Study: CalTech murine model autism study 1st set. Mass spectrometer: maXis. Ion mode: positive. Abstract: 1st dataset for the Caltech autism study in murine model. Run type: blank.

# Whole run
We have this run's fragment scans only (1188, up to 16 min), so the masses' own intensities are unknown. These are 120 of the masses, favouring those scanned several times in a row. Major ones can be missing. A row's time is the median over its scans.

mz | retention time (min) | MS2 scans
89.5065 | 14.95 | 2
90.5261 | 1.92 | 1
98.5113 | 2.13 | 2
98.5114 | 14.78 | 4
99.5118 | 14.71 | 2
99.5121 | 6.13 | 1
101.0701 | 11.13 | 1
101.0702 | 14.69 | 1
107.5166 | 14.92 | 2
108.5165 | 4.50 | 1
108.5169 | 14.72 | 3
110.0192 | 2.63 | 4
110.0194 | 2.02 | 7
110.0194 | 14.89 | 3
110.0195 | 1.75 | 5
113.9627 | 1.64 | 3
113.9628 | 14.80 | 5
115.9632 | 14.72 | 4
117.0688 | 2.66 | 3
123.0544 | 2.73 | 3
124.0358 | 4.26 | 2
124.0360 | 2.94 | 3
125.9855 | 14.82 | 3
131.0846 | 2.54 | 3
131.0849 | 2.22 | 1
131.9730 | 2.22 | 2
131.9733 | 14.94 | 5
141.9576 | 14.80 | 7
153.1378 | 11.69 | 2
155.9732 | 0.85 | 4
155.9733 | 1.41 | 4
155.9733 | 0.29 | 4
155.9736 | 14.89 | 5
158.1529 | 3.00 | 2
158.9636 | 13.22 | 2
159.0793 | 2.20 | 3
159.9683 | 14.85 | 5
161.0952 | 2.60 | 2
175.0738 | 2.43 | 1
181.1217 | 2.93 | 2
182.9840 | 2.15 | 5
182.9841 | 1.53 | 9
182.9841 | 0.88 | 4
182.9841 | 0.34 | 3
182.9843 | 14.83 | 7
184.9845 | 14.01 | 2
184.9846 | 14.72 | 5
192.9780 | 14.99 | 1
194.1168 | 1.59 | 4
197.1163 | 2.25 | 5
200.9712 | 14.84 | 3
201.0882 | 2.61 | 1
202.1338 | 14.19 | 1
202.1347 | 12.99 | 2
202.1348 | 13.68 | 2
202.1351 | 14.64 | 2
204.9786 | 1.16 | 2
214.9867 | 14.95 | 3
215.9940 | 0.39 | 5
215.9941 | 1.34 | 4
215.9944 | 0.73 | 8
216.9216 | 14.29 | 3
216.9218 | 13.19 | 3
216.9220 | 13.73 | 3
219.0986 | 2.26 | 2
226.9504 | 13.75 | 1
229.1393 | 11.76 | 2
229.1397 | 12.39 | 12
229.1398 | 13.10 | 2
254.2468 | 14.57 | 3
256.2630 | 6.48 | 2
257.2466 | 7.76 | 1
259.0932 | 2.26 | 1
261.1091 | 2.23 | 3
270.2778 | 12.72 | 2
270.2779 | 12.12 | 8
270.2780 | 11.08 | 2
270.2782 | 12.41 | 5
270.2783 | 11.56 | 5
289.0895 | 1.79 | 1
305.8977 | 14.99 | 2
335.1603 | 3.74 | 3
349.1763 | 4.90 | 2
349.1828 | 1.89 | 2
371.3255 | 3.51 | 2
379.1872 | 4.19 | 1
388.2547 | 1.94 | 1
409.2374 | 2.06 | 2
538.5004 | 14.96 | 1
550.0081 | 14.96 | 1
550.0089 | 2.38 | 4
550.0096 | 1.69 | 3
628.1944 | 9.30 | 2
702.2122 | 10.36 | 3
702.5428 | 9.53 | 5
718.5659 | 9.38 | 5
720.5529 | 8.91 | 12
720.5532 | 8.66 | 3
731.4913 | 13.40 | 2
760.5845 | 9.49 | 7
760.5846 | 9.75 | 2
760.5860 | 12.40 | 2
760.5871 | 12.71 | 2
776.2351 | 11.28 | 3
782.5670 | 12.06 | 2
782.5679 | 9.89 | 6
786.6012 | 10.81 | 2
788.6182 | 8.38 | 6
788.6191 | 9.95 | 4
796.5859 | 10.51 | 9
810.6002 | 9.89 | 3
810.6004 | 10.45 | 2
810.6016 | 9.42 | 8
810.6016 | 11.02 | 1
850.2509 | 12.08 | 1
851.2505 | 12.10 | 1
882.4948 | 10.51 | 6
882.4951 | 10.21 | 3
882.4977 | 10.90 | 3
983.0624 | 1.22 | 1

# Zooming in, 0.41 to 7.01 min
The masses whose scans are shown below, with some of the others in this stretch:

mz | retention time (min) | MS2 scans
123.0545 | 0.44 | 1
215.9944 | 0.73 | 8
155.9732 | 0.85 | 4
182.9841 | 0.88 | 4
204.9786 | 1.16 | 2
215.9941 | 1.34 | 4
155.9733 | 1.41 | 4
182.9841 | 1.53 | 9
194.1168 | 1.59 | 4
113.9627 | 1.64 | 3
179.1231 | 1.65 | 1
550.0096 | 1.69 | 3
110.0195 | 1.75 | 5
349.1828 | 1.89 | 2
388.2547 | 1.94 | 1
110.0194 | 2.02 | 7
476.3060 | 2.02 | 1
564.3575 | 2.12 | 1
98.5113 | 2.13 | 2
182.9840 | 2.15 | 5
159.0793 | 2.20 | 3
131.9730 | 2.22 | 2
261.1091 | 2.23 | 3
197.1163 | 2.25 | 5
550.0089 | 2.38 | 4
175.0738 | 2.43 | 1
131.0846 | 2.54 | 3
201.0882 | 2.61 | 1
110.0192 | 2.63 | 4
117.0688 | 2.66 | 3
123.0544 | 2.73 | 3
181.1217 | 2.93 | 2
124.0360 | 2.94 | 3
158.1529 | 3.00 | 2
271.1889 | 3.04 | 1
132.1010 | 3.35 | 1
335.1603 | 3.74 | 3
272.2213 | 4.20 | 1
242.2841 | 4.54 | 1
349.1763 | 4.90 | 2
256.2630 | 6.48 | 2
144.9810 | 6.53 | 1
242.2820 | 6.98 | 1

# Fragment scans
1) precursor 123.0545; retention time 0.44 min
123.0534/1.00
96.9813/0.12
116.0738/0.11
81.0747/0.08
Best ion formula, uncertain: C6H7N2O+. A better scan would help confirm this.

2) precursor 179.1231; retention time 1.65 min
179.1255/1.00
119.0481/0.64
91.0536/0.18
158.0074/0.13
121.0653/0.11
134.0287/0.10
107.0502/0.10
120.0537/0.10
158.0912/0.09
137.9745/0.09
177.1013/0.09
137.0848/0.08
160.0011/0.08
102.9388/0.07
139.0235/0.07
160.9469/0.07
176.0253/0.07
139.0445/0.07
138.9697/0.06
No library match. Formula: undetermined.

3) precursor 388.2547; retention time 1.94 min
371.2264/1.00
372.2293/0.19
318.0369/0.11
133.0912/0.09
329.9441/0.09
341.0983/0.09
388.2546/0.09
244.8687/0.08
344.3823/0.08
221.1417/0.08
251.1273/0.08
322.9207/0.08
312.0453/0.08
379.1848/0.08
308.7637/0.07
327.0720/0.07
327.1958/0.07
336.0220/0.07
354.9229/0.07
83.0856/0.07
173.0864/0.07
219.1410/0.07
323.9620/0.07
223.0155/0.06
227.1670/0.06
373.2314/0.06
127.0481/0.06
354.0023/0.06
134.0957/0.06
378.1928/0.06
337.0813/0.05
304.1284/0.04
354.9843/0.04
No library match. Tentative formulas, best first: C20H35N3NaO3+, score 0.08. Losses from the precursor: NH3 to 371.2264.

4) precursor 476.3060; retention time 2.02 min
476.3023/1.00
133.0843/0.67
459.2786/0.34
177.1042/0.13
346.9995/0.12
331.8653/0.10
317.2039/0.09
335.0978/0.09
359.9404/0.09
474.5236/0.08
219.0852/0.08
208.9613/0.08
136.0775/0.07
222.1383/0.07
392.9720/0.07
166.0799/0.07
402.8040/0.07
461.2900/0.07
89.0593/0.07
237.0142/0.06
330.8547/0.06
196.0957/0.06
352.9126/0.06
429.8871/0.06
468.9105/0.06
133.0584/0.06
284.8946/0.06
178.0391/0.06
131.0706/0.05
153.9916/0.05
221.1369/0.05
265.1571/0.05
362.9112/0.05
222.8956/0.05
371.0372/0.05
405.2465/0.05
Tentatively decaethylene glycol, OCCOCCOCCOCCOCCOCCOCCOCCOCCOCCO (C20H42O11, [M+NH4]+). (p = 0.54).
Annotated peaks:
- 89.0593: C4H9O2+
- 131.0706: C6H11O3+
- 133.0843: C6H13O3+
- 196.0957: C10H14NO3+
- 219.0852: C9H15O6+
- 221.1369: C10H21O5+
- 222.1383: C17H18+•
- 405.2465: C20H37O8+
- 459.2786: C20H43O11+ loss of NH3
- 476.3023: precursor
Possible structures for C20H42O11 [M+NH4]+ (probability):
- decaethylene glycol, OCCOCCOCCOCCOCCOCCOCCOCCOCCOCCO, p=54%
- something else, p=46%

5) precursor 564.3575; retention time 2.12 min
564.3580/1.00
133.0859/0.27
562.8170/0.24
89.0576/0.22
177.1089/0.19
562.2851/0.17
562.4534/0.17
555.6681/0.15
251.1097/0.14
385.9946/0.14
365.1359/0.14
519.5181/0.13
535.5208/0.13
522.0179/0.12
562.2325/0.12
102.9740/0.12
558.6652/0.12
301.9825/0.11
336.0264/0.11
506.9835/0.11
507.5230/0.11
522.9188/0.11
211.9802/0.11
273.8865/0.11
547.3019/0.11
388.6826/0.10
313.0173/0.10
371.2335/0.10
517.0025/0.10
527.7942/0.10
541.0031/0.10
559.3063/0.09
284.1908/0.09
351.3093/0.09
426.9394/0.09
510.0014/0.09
Best ion formula, uncertain: C24H54NO13+. Some main peaks are unassigned, so the spectrum may be mixed.

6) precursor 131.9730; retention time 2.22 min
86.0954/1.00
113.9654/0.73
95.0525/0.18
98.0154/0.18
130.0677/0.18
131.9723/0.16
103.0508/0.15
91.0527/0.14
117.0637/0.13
Reads as iron adduct ion (FeC2H6NO2+). A better scan would help confirm this. (p = 0.86)

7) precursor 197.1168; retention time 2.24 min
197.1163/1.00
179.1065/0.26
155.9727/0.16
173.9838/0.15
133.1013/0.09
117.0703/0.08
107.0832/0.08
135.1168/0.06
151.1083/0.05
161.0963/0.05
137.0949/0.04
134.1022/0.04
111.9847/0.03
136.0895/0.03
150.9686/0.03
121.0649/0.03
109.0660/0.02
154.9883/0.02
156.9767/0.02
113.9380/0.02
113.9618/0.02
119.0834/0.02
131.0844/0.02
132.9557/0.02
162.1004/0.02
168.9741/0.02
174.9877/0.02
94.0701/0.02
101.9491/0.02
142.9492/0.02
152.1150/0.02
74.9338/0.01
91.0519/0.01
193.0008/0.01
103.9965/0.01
Likely Loliolide, CC1(C)CC(O)CC2(C)OC(=O)C=C12 (C11H16O3, [M+H]+). (p = 0.82).
Annotated peaks:
- 117.0703: C9H9+
- 121.0649: C8H9O+ loss of C3H8O2
- 131.0844: C10H11+
- 133.1013: C10H13+ loss of CH2O2 + H2O
- 135.1168: C10H15+ loss of CH2O3
- 137.0949: C9H13O+ loss of C2H4O2
- 161.0963: C11H13O+ loss of 2 H2O
- 179.1065: C11H15O2+ loss of H2O
- 197.1163: precursor
Possible structures for C11H16O3 [M+H]+ (probability):
- Loliolide, CC1(C)CC(O)CC2(C)OC(=O)C=C12, p=82%
- something else, p=18%

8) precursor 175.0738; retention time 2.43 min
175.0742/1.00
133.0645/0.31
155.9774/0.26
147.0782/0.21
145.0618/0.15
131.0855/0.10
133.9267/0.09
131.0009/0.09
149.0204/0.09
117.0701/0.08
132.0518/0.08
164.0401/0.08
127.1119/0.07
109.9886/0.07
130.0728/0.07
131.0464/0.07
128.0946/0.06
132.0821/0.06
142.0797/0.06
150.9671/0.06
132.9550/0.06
Ion formula C11H11O2+; adduct and structure open. A better scan would help confirm this.

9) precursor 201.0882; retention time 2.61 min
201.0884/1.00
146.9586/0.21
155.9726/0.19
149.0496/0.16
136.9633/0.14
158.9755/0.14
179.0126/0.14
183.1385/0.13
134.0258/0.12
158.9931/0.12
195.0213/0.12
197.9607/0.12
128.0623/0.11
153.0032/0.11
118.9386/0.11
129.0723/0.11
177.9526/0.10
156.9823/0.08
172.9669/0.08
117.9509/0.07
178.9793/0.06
Ion formula C11H14NaO2+; adduct and structure open. This ion alone may not settle the call. Some main peaks are unassigned, so the spectrum may be mixed.

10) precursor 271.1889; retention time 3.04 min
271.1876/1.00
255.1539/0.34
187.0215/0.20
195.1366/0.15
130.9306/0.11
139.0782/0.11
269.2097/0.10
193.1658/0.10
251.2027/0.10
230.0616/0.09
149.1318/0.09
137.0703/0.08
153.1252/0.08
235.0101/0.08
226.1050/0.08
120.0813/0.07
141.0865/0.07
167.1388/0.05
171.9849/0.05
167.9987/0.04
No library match. Formula: undetermined.

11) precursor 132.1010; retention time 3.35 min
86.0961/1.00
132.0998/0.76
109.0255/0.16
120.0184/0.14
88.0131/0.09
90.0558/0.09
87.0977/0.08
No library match. Tentative formulas, best first: C6H14NO2+, score 0.42. Losses from the precursor: CH2O2 to 86.0961.

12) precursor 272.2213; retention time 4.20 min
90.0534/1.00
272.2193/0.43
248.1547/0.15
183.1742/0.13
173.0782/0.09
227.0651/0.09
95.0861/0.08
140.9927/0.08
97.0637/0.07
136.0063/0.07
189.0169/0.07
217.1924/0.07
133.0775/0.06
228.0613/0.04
Ion formula C15H30NO3+; adduct and structure open. A better scan would help confirm this. Some main peaks are unassigned, so the spectrum may be mixed.

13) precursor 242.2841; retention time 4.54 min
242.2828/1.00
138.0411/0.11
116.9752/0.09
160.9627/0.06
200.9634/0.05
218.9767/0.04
Best ion formula, uncertain: C16H36N+.

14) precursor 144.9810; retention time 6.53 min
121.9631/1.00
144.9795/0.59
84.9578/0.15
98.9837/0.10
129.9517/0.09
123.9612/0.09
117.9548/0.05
Reads as inorganic or metal-containing ion. (p = 0.80)

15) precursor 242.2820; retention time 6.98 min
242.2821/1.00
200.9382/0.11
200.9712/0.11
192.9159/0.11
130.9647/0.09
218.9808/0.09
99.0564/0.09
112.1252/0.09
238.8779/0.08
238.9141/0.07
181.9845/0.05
Best ion formula, uncertain: C16H36N+. A better scan would help confirm this.

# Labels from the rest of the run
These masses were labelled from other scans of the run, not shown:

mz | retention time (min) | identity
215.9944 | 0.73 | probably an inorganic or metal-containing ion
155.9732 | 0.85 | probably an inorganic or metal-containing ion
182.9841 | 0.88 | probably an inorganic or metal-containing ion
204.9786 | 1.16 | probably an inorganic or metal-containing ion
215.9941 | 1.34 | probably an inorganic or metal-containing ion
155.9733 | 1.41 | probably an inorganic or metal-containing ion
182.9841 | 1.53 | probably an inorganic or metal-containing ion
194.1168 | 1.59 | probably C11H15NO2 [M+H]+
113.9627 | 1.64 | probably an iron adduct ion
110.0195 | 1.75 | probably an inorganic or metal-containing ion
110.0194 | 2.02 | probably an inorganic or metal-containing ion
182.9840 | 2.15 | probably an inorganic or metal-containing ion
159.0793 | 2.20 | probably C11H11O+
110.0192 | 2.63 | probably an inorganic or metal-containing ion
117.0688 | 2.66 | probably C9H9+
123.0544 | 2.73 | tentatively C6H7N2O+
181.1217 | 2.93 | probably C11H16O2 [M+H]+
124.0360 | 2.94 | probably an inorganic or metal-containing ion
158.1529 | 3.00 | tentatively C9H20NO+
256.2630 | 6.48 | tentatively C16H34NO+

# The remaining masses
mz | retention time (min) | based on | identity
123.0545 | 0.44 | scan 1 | tentatively C6H7N2O+
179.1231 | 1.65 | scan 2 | unassigned
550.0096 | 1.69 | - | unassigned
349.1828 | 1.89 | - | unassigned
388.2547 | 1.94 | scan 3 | unassigned
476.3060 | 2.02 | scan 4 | tentatively decaethylene glycol, C20H42O11 [M+NH4]+, usually a lab contaminant
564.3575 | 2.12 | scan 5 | tentatively C24H54NO13+ (the spectrum may be mixed)
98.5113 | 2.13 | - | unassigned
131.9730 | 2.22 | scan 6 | probably an iron adduct ion
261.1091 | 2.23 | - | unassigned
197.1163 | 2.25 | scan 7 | likely Loliolide, C11H16O3 [M+H]+
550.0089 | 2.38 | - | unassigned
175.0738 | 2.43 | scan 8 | probably C11H11O2+
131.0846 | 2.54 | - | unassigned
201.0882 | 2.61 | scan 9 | probably C11H14NaO2+ (the spectrum may be mixed)
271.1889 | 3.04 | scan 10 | unassigned
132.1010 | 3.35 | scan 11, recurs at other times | unassigned (perhaps background, or a peak's tail)
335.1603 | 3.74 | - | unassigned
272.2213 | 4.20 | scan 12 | probably C15H30NO3+ (the spectrum may be mixed)
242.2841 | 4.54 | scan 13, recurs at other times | tentatively C16H36N+ (perhaps background, or a peak's tail)
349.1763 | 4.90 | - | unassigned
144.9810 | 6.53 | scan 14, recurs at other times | probably an inorganic or metal-containing ion (perhaps background, or a peak's tail)
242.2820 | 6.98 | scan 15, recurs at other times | tentatively C16H36N+ (perhaps background, or a peak's tail)